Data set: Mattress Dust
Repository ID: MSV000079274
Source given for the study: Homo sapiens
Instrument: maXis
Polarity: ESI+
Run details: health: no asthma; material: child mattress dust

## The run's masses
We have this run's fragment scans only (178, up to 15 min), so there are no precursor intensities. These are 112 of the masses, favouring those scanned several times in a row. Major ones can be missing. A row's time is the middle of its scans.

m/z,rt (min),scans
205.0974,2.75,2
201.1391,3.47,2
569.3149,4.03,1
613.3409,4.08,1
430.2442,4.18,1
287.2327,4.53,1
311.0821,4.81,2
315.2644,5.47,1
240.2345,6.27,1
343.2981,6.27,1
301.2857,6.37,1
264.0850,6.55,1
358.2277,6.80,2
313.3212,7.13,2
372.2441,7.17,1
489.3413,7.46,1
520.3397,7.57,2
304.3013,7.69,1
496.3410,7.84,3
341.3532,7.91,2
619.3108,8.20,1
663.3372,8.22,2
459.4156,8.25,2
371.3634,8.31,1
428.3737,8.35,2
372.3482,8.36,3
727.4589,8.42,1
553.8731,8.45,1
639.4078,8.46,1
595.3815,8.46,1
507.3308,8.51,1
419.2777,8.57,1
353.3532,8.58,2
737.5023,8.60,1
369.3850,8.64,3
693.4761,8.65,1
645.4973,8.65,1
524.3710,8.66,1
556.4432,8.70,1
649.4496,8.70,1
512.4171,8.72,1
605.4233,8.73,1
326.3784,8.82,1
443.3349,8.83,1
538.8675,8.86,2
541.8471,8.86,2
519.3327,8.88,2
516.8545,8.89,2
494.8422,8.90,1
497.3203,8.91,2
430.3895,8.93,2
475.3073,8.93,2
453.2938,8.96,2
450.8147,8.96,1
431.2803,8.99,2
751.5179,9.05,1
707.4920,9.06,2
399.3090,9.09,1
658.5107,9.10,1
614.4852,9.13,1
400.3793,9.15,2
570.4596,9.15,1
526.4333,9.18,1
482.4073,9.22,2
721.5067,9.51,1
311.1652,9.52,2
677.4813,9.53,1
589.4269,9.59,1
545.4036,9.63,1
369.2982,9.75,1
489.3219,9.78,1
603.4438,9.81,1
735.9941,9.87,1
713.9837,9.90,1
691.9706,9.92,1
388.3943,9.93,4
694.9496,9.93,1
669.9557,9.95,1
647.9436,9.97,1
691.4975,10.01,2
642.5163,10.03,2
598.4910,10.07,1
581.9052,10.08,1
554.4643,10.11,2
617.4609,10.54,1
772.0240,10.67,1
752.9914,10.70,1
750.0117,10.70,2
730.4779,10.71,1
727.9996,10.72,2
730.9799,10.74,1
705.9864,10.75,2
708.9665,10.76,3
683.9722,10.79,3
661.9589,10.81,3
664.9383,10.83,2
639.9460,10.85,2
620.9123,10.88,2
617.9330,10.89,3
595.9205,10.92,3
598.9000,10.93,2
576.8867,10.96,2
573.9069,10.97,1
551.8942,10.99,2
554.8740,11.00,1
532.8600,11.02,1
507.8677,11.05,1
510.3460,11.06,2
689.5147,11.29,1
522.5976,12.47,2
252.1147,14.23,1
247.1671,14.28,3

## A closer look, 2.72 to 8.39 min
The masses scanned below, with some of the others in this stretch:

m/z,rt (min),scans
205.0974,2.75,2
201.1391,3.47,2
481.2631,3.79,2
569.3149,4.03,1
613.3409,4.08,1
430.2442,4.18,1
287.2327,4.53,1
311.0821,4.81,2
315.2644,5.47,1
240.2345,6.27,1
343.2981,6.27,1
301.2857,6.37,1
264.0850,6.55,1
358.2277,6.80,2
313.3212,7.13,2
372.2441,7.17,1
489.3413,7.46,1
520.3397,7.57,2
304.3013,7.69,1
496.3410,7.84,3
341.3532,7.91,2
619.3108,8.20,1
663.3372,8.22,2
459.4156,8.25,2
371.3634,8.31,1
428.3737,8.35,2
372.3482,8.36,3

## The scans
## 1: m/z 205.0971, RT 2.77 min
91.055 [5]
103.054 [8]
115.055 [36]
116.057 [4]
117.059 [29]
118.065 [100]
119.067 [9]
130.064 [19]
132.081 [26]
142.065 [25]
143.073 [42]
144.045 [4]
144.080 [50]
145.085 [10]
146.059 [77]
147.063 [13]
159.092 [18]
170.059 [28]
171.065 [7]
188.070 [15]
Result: Assigned ions: 146.059 C9H8NO+, 144.080 C10H10N+, 118.065 C8H8N+, 115.055 C9H7+. [M+H]+, C11H12N2O2, NC(Cc1c[nH]c2ccccc12)C(=O)O, Tryptophan [level 2]

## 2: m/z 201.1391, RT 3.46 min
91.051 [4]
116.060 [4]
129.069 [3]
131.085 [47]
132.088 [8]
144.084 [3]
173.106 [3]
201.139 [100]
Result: Assigned product ions: 131.085 C10H11+, 129.069 C10H9+. C13H16N2, seen as [M+H]+; assigned to tetrahydrozoline, c1ccc2c(c1)CCCC2C1=NCCN1. Estimated probability 0.91. Class: Tetralins.
Possible structures for C13H16N2 [M+H]+ (probability): tetrahydrozoline, c1ccc2c(c1)CCCC2C1=NCCN1: 0.91; c1cc2c(cc1CC1=NCCN1)CCC2: 0.04; not listed: 0.05

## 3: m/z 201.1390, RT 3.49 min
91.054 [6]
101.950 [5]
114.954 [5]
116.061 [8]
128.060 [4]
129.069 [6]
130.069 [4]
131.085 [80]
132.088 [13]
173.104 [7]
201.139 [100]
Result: Peaks explained: 131.085 C10H11+, 129.069 C10H9+, 91.054 C7H7+. [M+H]+ of C13H16N2, probably tetrahydrozoline, c1ccc2c(c1)CCCC2C1=NCCN1. Estimated probability 0.89. Class: Tetralins.
Possible structures for C13H16N2 [M+H]+ (probability): tetrahydrozoline, c1ccc2c(c1)CCCC2C1=NCCN1: 0.89; c1cc2c(cc1CC1=NCCN1)CCC2: 0.04; not listed: 0.07

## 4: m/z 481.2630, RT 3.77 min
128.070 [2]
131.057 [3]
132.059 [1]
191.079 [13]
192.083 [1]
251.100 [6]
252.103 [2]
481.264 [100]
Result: Ion formula C20H42NaO11+; adduct and structure open. Another ion of the same compound would help confirm this.

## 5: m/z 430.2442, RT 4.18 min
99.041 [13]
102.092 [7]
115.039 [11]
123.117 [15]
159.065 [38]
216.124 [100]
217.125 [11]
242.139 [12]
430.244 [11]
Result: [M+H]+ of C21H35NO8, probably COC(=O)CCC(=O)OCCN1C(C)(C)CC(OC(=O)CCC(=O)OC)CC1(C)C. Estimated probability 0.78.
Possible structures for C21H35NO8 [M+H]+ (probability): COC(=O)CCC(=O)OCCN1C(C)(C)CC(OC(=O)CCC(=O)OC)CC1(C)C: 0.78; not listed: 0.22

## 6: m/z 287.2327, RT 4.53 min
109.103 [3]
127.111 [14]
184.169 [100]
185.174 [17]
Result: Fragment formulas: 184.169 C11H22NO+, 127.111 C8H15O+. [M+H]+ of C15H30N2O3, probably carboxymethyl-dimethyl-[3-(octanoylamino)propyl]azanium, CCCCCCCC(=O)NCCC[N+](C)(C)CC(=O)[O-]. Estimated probability 0.82.
Possible structures for C15H30N2O3 [M+H]+ (probability): carboxymethyl-dimethyl-[3-(octanoylamino)propyl]azanium, CCCCCCCC(=O)NCCC[N+](C)(C)CC(=O)[O-]: 0.82; not listed: 0.18

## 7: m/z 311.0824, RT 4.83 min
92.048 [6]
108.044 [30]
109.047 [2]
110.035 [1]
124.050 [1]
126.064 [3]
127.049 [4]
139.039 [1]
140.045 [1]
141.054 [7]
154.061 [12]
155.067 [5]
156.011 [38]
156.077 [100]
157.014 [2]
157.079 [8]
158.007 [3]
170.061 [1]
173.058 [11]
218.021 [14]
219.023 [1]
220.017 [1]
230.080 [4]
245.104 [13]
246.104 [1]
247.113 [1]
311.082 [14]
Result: Peaks explained: 245.104 C12H13N4O2+, 156.077 C6H10N3O2+, 156.011 C6H6NO2S+, 154.061 C6H8N3O2+, 141.054 C7H9O3+, 108.044 C6H6NO+. [M+H]+ of C12H14N4O4S, probably Sulfadimethoxine, COc1cc(NS(=O)(=O)c2ccc(N)cc2)nc(OC)n1. Estimated probability 0.78. Class: Benzene and substituted derivatives.
Possible structures for C12H14N4O4S [M+H]+ (probability): Sulfadimethoxine, COc1cc(NS(=O)(=O)c2ccc(N)cc2)nc(OC)n1: 0.78; sulphamoprine, COc1cc(OC)nc(NS(=O)(=O)c2ccc(N)cc2)n1: 0.09; Sulfadoxine, COc1ncnc(NS(=O)(=O)c2ccc(N)cc2)c1OC: 0.05; not listed: 0.08

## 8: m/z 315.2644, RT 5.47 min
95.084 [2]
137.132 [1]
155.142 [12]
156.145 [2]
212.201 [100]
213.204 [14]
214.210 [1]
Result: Fragment formulas: 212.201 C13H26NO+, 155.142 C10H19O+. Tentatively 2-[3-(decanoylamino)propyl-dimethylazaniumyl]acetate, CCCCCCCCCC(=O)NCCC[N+](C)(C)CC(=O)[O-] (C17H34N2O3, [M+H]+). Estimated probability 0.54.
Possible structures for C17H34N2O3 [M+H]+ (probability): 2-[3-(decanoylamino)propyl-dimethylazaniumyl]acetate, CCCCCCCCCC(=O)NCCC[N+](C)(C)CC(=O)[O-]: 0.54; not listed: 0.46

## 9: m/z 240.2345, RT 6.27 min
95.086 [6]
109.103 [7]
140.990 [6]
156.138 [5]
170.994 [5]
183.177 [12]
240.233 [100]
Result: Assigned ions: 156.138 C9H18NO+, 109.103 C8H13+, 95.086 C7H11+. C15H30NO+; most likely C15H29NO as [M+H]+. No structure assigned.

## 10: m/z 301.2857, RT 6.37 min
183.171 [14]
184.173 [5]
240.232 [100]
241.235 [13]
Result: Likely lauramidopropyl dimethylamine oxide, CCCCCCCCCCCC(=O)NCCC[N+](C)(C)[O-] or a close isomer (C17H36N2O2, [M+H]+). Estimated probability 0.76. Class: Fatty Acyls.

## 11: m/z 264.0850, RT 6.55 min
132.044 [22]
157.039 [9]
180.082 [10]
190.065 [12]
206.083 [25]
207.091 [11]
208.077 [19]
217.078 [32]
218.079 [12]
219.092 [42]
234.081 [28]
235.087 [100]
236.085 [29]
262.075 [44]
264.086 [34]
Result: Likely calcium adduct ion: CaC11H18N3S+. Estimated probability 0.65.

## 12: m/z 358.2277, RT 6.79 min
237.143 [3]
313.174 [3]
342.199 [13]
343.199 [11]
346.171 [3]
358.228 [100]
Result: Best ion formula, uncertain: C24H28N3+.

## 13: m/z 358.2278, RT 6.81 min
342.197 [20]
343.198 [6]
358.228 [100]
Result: Ion formula C24H28N3+; adduct and structure open. Estimated probability 0.91.
Possible structures for C24H28N3 [M]+ (probability): CNc1ccc(C(=C2C=CC(=[N+](C)C)C=C2)c2ccc(N(C)C)cc2)cc1: 0.18; not listed: 0.82

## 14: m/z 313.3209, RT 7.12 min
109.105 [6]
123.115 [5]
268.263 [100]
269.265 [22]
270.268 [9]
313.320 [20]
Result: Mass differences fit C2H7N to 268.263. Fragment formulas: 268.263 C17H34NO+, 123.115 C9H15+. Likely N-[3-(dimethylamino)propyl]tetradecanamide, CCCCCCCCCCCCCC(=O)NCCCN(C)C or a close isomer (C19H40N2O, [M+H]+). Estimated probability 0.80. Class: Fatty Acyls.

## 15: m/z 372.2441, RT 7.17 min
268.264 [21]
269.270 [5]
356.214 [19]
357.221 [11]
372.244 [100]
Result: Ion formula C25H30N3+; adduct and structure open. This scan alone may not settle the call. Estimated probability 0.94.

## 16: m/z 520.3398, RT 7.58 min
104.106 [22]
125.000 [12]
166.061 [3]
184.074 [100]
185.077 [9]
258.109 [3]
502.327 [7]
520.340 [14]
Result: Assigned ions: 502.327 C26H49NO6P+, 125.000 C2H6O4P+, 104.106 C5H14NO+. [M+H]+ of LPC 18:2, C26H50NO7P (rule-based lipid annotation).

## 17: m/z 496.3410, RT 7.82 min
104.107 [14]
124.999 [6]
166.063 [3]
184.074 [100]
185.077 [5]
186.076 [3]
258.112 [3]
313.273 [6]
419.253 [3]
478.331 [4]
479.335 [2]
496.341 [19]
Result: Assigned product ions: 313.273 C19H37O3+, 124.999 C2H6O4P+, 104.107 C5H14NO+. lysophosphatidylcholine; LPC 16:0; C24H50NO7P; [M+H]+. The spectrum gives chain length, not branching or attachment site.

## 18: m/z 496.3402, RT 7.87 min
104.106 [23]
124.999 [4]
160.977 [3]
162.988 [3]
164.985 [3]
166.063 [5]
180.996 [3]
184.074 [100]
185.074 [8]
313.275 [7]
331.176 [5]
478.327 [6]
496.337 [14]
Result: Fragments: 478.327 C24H49NO6P+, 313.275 C19H37O3+, 166.063 C5H13NO3P+, 104.106 C5H14NO+. Lipid: LPC 16:0 (C24H50NO7P, [M+H]+).

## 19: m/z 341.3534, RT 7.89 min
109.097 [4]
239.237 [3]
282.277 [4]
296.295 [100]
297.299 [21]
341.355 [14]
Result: Mass differences fit C2H7N to 296.295. Likely N-[3-(dimethylamino)propyl]hexadecanamide, CCCCCCCCCCCCCCCC(=O)NCCCN(C)C or a close isomer (C21H44N2O, [M+H]+). Estimated probability 0.74. Class: Fatty Acyls.

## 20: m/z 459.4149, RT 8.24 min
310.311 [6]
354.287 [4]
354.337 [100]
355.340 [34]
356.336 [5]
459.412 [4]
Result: Peaks explained: 354.337 C22H44NO2+, 310.311 C20H40NO+. C26H55N2O4+; most likely C26H54N2O4 as [M+H]+. No structure assigned. Estimated probability 0.83.
Possible structures for C26H54N2O4 [M+H]+ (probability): CCCCCCCCCCCCCCCCCC(=O)N(CCO)CCN(CCO)CCO (in silico): 0.22; not listed: 0.78

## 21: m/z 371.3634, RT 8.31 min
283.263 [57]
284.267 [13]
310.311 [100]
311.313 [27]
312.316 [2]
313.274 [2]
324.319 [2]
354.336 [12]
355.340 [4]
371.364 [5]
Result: Mass differences fit NH3 to 354.336. C22H47N2O2+; most likely C22H46N2O2 as [M+H]+. No structure assigned. Estimated probability 0.98.

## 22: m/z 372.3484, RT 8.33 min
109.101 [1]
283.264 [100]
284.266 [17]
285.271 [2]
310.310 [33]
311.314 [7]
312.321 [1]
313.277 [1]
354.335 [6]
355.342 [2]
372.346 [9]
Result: Peaks explained: 354.335 C22H44NO2+, 310.310 C20H40NO+, 283.264 C18H35O2+. C22H46NO3+; most likely C22H45NO3 as [M+H]+. No structure assigned. Estimated probability 0.82.
Possible structures for C22H46NO3 [M]+ (probability): 2-hexadecanoyloxyethyl-(2-hydroxyethyl)-dimethylazanium, CCCCCCCCCCCCCCCC(=O)OCC[N+](C)(C)CCO: 0.11; not listed: 0.89

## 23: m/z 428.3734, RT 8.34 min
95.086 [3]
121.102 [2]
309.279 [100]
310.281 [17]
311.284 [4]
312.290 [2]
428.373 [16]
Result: [M]+ of C25H50NO4; a weak lead is CCCCCCCCC=CCCCCCCCC(=O)OCC[N+](C)(CCO)CCO or something close to it. Estimated probability 0.59.

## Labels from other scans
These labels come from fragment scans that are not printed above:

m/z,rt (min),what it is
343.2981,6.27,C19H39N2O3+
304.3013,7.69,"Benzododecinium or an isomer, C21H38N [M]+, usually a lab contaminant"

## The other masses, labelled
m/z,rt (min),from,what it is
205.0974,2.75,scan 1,"putatively Tryptophan, C11H12N2O2 [M+H]+"
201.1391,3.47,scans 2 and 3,"tetrahydrozoline, C13H16N2 [M+H]+"
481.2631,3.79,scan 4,probably C20H42NaO11+
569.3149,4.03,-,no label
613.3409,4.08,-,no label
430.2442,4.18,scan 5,"likely COC(=O)CCC(=O)OCCN1C(C)(C)CC(OC(=O)CCC(=O)OC)CC1(C)C, C21H35NO8 [M+H]+, usually a lab contaminant"
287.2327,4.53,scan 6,"likely carboxymethyl-dimethyl-[3-(octanoylamino)propyl]azanium, C15H30N2O3 [M+H]+, usually a lab contaminant"
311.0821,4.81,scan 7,"likely Sulfadimethoxine, C12H14N4O4S [M+H]+, often an added standard"
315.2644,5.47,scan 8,"tentatively 2-[3-(decanoylamino)propyl-dimethylazaniumyl]acetate, C17H34N2O3 [M+H]+, usually a lab contaminant"
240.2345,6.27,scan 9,probably C15H29NO [M+H]+
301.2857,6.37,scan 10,"likely lauramidopropyl dimethylamine oxide or an isomer, C17H36N2O2 [M+H]+, usually a lab contaminant"
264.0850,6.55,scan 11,probably a calcium adduct ion
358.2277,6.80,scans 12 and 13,tentatively C24H28N3+
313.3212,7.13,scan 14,"likely N-[3-(dimethylamino)propyl]tetradecanamide or an isomer, C19H40N2O [M+H]+, usually a lab contaminant"
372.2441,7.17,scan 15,probably C25H30N3+
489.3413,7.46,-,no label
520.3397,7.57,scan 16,"LPC 18:2, C26H50NO7P [M+H]+"
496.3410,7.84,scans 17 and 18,"LPC 16:0, C24H50NO7P [M+H]+"
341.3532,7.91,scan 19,"likely N-[3-(dimethylamino)propyl]hexadecanamide or an isomer, C21H44N2O [M+H]+, usually a lab contaminant"
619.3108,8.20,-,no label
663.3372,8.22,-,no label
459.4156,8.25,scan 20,probably C26H54N2O4 [M+H]+
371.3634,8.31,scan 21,probably C22H46N2O2 [M+H]+
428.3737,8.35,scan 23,"tentatively CCCCCCCCC=CCCCCCCCC(=O)OCC[N+](C)(CCO)CCO or an isomer, C25H50NO4 [M]+, usually a lab contaminant"
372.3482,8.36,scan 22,probably C22H45NO3 [M+H]+